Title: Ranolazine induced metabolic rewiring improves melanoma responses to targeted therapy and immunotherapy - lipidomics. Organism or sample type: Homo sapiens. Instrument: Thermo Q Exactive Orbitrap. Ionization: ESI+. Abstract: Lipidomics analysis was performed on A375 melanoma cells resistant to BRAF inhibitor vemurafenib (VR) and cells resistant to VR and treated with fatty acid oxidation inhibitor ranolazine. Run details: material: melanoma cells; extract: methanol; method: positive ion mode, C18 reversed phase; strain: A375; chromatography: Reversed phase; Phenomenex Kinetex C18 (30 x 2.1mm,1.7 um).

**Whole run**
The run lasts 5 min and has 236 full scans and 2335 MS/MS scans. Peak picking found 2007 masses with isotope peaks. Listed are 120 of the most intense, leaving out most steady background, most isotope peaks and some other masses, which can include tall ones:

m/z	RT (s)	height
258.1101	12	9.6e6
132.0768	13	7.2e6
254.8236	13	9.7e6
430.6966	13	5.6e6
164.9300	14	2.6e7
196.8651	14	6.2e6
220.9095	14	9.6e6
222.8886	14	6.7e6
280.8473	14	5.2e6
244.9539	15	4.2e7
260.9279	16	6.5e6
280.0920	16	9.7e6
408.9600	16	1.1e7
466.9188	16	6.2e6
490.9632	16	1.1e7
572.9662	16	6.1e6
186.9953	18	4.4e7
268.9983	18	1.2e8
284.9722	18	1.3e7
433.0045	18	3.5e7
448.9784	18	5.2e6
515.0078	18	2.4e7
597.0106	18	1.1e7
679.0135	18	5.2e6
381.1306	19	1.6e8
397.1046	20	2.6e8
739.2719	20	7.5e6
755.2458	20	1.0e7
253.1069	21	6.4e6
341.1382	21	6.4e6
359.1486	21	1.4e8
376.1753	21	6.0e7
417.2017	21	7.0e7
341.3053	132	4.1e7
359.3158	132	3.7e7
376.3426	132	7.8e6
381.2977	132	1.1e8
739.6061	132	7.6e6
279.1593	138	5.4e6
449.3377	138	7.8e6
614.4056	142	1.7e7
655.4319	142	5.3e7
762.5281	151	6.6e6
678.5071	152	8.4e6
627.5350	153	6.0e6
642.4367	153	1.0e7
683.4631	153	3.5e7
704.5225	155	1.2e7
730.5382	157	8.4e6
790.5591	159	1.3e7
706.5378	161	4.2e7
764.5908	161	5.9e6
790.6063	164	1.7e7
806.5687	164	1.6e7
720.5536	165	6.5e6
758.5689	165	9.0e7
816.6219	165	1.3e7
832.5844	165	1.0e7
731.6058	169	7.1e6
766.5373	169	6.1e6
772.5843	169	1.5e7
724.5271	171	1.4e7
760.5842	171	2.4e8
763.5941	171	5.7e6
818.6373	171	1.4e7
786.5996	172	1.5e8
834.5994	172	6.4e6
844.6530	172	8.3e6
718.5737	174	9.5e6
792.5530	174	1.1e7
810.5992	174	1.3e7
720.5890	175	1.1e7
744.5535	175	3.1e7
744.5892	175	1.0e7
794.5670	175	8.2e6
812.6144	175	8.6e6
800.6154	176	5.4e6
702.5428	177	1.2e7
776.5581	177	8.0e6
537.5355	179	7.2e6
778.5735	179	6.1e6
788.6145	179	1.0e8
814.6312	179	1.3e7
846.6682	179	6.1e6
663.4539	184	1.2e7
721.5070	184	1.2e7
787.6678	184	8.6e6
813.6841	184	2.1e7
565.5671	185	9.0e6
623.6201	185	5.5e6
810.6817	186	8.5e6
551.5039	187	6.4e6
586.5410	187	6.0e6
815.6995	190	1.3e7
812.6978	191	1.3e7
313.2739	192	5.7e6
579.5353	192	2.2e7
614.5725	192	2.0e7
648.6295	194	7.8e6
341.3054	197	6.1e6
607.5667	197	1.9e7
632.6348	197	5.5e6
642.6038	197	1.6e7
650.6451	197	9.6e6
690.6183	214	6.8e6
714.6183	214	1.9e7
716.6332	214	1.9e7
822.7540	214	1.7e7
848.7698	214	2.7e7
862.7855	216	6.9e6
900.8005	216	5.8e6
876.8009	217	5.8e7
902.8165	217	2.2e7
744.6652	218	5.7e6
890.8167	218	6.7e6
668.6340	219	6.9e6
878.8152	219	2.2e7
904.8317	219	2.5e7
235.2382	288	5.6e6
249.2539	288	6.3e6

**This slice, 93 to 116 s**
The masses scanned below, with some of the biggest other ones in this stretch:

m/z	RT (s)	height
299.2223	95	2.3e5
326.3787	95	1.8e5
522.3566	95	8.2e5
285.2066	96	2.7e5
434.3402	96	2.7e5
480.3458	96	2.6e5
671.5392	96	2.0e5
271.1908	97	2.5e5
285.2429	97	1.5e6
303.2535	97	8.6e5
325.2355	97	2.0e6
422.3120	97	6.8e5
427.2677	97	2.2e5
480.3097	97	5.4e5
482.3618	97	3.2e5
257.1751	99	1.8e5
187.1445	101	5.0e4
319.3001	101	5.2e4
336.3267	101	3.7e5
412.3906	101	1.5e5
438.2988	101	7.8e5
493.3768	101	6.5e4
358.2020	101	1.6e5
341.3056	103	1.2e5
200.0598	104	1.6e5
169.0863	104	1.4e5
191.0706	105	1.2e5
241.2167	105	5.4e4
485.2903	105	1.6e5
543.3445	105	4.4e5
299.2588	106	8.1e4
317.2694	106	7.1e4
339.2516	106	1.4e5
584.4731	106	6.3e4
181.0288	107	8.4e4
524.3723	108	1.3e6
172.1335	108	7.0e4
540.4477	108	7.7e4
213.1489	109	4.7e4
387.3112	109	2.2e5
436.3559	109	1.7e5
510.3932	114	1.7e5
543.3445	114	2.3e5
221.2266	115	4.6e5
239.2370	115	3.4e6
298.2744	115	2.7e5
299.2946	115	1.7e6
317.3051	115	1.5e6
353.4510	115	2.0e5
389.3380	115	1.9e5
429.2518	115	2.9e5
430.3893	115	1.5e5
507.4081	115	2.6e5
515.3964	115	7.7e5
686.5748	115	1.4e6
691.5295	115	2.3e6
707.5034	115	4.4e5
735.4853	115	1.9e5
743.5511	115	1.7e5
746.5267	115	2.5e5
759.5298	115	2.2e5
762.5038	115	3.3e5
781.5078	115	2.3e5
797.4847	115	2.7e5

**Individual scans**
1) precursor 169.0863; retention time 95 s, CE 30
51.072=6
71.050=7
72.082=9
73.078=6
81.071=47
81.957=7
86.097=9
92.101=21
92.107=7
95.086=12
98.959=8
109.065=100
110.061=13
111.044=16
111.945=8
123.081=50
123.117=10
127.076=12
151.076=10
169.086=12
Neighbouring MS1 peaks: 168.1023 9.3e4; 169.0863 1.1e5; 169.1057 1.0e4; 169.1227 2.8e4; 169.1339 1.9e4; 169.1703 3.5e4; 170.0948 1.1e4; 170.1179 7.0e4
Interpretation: Likely formula C9H12O3 ([M+H]+, ion C9H13O3+).
Peak formulas, by exact mass:
- 71.050 C4H7O+
- 81.071 C6H9+
- 95.086 C7H11+
- 109.065 C7H9O+
- 111.044 C6H7O2+
- 123.081 C8H11O+
- 127.076 C7H11O2+
- 151.076 C9H11O2+
- 169.086 precursor
Structure candidates for C9H12O3 [M+H]+, most likely first:
- 3-methyl-2-(3-oxobutyl)-2H-furan-5-one, CC(=O)CCC1OC(=O)C=C1C (0.40)
- 3,5-dimethyl-5-(2-oxopropyl)furan-2-one, CC(=O)CC1(C)C=C(C)C(=O)O1 (0.10)
- CC(=O)CCC1=C(C)COC1=O (in silico) (0.05)
- not listed (0.45)

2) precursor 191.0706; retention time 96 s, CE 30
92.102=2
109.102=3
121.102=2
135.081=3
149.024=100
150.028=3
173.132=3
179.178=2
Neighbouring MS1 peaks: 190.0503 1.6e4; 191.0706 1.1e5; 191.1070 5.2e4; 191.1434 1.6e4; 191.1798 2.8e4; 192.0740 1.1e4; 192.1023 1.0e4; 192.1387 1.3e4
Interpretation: Ion formula C11H11O3+; adduct and structure open.
Peak formulas, by exact mass:
- 149.024 C8H5O3+
Structure candidates for C11H12O4 [M+H-H2O]+, most likely first:
- 2-propoxycarbonylbenzoic acid, CCCOC(=O)c1ccccc1C(=O)O (0.19)
- not listed (0.81)

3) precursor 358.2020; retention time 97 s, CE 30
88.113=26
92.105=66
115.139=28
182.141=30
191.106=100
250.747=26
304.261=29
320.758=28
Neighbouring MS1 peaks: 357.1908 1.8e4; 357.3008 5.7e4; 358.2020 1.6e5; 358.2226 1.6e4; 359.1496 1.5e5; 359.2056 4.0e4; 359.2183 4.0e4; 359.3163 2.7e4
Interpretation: Ion formula C21H28NO4+; adduct and structure open. A better scan would help confirm this. Much of the strong signal is not assigned to this ion.

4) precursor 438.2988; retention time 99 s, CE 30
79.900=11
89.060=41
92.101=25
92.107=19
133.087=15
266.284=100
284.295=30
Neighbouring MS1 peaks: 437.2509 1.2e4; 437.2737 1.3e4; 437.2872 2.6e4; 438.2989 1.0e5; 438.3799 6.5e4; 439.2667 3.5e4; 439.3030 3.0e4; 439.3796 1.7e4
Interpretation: Ion formula C21H45NO6P+; adduct and structure open. A better scan would help confirm this.

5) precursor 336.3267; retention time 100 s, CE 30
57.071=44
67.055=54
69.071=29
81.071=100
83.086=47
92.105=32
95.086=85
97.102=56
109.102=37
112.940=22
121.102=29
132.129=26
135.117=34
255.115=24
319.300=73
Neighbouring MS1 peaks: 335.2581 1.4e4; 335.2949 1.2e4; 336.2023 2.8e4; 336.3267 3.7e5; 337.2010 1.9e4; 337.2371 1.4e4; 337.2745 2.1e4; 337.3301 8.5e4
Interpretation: Ion formula C22H42NO+; adduct and structure open.
Peak formulas, by exact mass:
- 57.071 C4H9+
- 67.055 C5H7+
- 69.071 C5H9+
- 81.071 C6H9+
- 83.086 C6H11+
- 95.086 C7H11+
- 97.102 C7H13+
- 109.102 C8H13+
- 121.102 C9H13+
- 135.117 C10H15+
- 319.300 C22H39O+

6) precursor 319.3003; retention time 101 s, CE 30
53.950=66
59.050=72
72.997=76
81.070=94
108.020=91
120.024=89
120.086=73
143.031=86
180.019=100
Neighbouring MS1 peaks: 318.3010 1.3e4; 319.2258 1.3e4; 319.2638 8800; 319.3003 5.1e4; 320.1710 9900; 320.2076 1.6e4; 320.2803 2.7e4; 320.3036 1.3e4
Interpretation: Comes out with scan 5, which has this ion among its fragments, so it may be a piece formed before the scan. From this scan alone: Best ion formula, uncertain: C22H39O+. This ion alone may not settle the call. Much of the strong signal is not assigned to this ion.

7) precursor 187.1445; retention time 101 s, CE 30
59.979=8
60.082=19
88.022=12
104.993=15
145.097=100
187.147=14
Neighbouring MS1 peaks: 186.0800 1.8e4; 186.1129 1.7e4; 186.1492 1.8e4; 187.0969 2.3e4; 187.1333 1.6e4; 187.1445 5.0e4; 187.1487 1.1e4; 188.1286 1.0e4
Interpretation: Best ion formula, uncertain: C9H19N2O2+. A better scan would help confirm this. The spectrum may be mixed.

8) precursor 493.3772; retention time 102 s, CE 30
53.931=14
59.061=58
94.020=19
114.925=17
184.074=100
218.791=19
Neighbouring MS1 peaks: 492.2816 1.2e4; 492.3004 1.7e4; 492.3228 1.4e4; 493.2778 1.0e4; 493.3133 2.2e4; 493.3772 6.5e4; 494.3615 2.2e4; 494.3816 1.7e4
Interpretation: Fragments with one fitting formula: 59.061 C2H7N2+. Formula candidates: C24H53N4O4S+ 0.16. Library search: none.

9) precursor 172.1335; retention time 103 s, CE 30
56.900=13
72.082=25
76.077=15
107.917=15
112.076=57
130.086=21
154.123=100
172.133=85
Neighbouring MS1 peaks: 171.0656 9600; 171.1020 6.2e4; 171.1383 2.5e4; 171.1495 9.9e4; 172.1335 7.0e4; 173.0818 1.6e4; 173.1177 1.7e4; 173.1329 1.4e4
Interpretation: Likely formula C9H17NO2 ([M+H]+, ion C9H18NO2+). A better scan would help confirm this.
Peak formulas, by exact mass:
- 72.082 C4H10N+
- 76.077 C3H10NO+
- 112.076 C6H10NO+
- 130.086 C6H12NO2+
- 154.123 C9H16NO+
- 172.133 precursor

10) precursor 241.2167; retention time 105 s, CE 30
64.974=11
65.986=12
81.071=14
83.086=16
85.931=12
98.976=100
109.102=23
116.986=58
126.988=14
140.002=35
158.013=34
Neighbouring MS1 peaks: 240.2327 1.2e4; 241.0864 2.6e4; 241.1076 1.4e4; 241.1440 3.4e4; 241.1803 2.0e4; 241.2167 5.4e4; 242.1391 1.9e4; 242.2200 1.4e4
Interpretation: Fragments with one fitting formula: 109.102 C8H13+, 83.086 C6H11+, 81.071 C6H9+. No formula scored well. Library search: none. The spectrum may be mixed.

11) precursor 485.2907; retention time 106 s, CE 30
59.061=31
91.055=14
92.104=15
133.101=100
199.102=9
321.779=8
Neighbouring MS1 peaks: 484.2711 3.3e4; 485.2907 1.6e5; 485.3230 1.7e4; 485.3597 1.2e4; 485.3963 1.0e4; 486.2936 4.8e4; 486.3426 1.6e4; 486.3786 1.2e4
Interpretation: Best structure, with high confidence: CCCc1ccc(C2OC(C(O)CO)C3OC(c4ccc(CCC)cc4)OC(CCC)C3O2)cc1 (C29H40O6, [M+H]+).
Peak formulas, by exact mass:
- 91.055 C7H7+ benzyl/tropylium
- 133.101 C10H13+
Structure candidates for C29H40O6 [M+H]+, most likely first:
- CCCc1ccc(C2OC(C(O)CO)C3OC(c4ccc(CCC)cc4)OC(CCC)C3O2)cc1 (1.00)
- not listed (0.00)

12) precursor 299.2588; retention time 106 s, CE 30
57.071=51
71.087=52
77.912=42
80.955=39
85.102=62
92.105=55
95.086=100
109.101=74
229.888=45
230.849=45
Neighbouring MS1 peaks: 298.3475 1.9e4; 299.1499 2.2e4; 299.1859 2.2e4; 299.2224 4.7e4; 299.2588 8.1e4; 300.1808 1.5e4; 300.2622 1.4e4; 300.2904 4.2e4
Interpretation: Ion formula C18H35O3+; adduct and structure open.
Peak formulas, by exact mass:
- 57.071 C4H9+
- 71.087 C5H11+
- 85.102 C6H13+
- 95.086 C7H11+
- 109.101 C8H13+

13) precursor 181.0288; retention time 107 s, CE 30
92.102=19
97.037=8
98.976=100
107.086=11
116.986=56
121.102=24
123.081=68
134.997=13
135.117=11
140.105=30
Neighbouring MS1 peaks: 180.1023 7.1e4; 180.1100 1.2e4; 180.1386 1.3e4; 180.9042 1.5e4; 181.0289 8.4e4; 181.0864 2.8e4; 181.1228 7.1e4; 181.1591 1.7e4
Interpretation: Likely calcium adduct ion: CaC6H9N2O2+. The spectrum may be mixed.

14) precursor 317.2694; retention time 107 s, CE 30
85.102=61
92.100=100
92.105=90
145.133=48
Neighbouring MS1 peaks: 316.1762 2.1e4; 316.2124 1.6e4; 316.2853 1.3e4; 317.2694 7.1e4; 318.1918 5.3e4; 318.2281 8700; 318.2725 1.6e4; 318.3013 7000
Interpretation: Best ion formula, uncertain: C18H37O4+. This ion alone may not settle the call. Much of the strong signal is not assigned to this ion.

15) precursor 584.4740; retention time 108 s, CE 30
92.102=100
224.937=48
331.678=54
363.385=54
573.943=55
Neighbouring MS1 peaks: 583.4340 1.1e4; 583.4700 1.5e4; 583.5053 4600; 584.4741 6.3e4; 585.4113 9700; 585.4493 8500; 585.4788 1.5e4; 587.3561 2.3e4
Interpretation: Best ion formula, uncertain: C30H66NO9+. A better scan would help confirm this. Much of the strong signal is not assigned to this ion.

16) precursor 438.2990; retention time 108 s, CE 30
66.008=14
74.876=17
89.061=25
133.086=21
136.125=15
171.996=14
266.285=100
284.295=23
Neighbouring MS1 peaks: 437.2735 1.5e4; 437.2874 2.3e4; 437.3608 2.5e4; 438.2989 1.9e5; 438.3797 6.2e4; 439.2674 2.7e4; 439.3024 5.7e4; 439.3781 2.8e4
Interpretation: Tentatively the lipid LPE O-16:1 (C21H44NO6P, [M+H]+).
Peak formulas, by exact mass:
- 266.285 C18H36N+

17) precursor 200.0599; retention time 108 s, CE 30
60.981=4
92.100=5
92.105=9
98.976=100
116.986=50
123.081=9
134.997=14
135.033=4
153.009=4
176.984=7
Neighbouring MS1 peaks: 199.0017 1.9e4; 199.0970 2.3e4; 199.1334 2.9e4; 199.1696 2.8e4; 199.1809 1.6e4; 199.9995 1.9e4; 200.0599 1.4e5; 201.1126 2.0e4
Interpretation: Likely calcium adduct ion: CaC7H14NO3+.

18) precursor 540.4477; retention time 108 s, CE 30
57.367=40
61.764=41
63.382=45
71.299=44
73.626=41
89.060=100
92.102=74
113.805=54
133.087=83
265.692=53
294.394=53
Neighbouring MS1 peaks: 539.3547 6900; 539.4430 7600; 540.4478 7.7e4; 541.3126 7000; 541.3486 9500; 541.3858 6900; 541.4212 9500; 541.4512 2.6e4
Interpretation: Likely formula C28H58O8 ([M+NH4]+, ion C28H62NO8+). Much of the strong signal is not assigned to this ion.

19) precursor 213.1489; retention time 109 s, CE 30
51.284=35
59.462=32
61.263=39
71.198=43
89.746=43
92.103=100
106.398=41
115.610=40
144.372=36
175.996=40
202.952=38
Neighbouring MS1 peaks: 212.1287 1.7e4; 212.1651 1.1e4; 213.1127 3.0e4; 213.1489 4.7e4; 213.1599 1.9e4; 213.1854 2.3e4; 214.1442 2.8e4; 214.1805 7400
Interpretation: Best ion formula, uncertain: C12H21O3+. This ion alone may not settle the call. Much of the strong signal is not assigned to this ion. The spectrum may be mixed.

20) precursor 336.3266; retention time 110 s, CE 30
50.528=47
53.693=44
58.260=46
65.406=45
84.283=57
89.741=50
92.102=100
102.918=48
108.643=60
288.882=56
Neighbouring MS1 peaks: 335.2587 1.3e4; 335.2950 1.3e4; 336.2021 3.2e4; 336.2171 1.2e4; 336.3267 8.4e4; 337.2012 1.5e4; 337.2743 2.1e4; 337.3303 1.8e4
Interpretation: Best ion formula, uncertain: C22H42NO+. A better scan would help confirm this. Much of the strong signal is not assigned to this ion.

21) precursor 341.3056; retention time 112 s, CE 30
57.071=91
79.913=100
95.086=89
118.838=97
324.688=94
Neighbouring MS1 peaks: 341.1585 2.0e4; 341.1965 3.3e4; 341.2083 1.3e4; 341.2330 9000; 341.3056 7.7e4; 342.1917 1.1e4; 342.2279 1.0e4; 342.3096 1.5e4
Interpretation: Best ion formula, uncertain: C21H41O3+. A better scan would help confirm this. Much of the strong signal is not assigned to this ion. The spectrum may be mixed.

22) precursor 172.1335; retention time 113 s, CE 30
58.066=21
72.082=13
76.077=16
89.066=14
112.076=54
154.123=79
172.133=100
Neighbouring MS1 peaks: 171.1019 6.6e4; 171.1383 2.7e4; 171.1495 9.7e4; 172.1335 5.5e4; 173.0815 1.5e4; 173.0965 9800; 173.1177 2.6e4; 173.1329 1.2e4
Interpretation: Fragments with one fitting formula: 76.077 C3H10NO+, 72.082 C4H10N+, 58.066 C3H8N+. No formula scored well. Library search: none.

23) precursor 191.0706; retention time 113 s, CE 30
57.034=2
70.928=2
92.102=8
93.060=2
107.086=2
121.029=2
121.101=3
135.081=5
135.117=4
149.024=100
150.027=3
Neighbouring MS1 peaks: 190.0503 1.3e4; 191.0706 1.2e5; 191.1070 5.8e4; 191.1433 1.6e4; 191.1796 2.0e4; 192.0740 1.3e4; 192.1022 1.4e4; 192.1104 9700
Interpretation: Ion formula C11H11O3+; adduct and structure open.
Peak formulas, by exact mass:
- 135.081 C9H11O+
- 149.024 C8H5O3+
Structure candidates for C11H12O4 [M+H-H2O]+, most likely first:
- 2-propoxycarbonylbenzoic acid, CCCOC(=O)c1ccccc1C(=O)O (0.19)
- not listed (0.81)

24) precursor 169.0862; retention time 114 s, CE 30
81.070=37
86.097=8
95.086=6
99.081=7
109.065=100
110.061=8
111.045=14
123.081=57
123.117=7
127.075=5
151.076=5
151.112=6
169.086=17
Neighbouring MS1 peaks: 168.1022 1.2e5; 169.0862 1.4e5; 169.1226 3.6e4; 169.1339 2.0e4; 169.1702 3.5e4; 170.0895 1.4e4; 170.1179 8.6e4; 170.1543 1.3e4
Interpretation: Ion formula C9H13O3+; adduct and structure open.
Peak formulas, by exact mass:
- 81.070 C6H9+
- 95.086 C7H11+
- 99.081 C6H11O+
- 109.065 C7H9O+
- 111.045 C6H7O2+
- 123.081 C8H11O+
- 151.076 C9H11O2+
- 169.086 precursor

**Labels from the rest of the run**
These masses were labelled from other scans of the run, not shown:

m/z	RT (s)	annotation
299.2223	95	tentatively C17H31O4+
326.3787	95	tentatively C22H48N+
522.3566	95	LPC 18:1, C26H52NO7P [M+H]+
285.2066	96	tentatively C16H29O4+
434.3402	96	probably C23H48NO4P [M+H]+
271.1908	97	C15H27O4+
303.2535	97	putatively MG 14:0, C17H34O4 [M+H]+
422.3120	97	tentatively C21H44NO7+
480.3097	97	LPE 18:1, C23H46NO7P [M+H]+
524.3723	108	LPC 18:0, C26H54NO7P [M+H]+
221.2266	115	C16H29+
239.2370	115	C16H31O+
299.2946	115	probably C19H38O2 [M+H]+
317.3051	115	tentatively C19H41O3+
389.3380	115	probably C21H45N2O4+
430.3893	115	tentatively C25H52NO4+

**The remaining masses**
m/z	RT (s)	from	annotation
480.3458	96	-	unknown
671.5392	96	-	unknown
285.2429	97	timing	probably [M+H-H2O]+ of the molecule that gives 303.2535 (putatively MG 14:0)
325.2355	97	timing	probably [M+Na]+ of the molecule that gives 303.2535 (putatively MG 14:0)
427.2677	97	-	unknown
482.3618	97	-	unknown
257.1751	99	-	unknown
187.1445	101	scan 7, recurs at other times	tentatively C9H19N2O2+ (the spectrum may be mixed) (perhaps background, or a peak's tail)
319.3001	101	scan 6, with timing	C22H39O+, probably an in-source fragment of the molecule that gives 336.3267 (C22H42NO+)
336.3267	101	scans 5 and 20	C22H42NO+
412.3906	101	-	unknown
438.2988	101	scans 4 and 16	tentatively LPE O-16:1, C21H44NO6P [M+H]+
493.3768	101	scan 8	unknown
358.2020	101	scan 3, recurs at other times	probably C21H28NO4+ (the spectrum may be mixed) (perhaps background, or a peak's tail)
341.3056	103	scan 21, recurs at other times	tentatively C21H41O3+ (the spectrum may be mixed) (perhaps background, or a peak's tail)
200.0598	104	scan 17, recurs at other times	probably a calcium adduct ion (perhaps background, or a peak's tail)
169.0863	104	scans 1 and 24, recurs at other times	probably C9H12O3 [M+H]+ (perhaps background, or a peak's tail)
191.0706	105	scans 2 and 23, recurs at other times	C11H11O3+ (perhaps background, or a peak's tail)
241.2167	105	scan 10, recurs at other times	unknown (perhaps background, or a peak's tail)
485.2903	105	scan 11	CCCc1ccc(C2OC(C(O)CO)C3OC(c4ccc(CCC)cc4)OC(CCC)C3O2)cc1, C29H40O6 [M+H]+
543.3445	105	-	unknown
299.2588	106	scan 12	C18H35O3+
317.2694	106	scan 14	tentatively C18H37O4+ (the spectrum may be mixed)
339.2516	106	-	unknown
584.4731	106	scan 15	tentatively C30H66NO9+ (the spectrum may be mixed)
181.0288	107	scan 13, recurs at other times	probably a calcium adduct ion (perhaps background, or a peak's tail)
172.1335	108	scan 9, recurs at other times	probably C9H17NO2 [M+H]+ (perhaps background, or a peak's tail)
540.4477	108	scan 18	probably C28H58O8 [M+NH4]+ (the spectrum may be mixed)
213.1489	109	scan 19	tentatively C12H21O3+ (the spectrum may be mixed)
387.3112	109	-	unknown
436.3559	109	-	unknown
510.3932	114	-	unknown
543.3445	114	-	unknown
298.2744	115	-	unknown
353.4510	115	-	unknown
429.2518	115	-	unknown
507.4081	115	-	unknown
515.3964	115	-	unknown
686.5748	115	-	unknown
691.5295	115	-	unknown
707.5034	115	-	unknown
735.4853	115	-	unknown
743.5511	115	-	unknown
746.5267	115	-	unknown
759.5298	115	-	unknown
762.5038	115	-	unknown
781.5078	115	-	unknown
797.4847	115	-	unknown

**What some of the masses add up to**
- At 97 s, 3 masses probably come from one molecule, putatively MG 14:0 (C17H34O4): 303.2535 [M+H]+, 325.2355 [M+Na]+ and 285.2429 [M+H-H2O]+.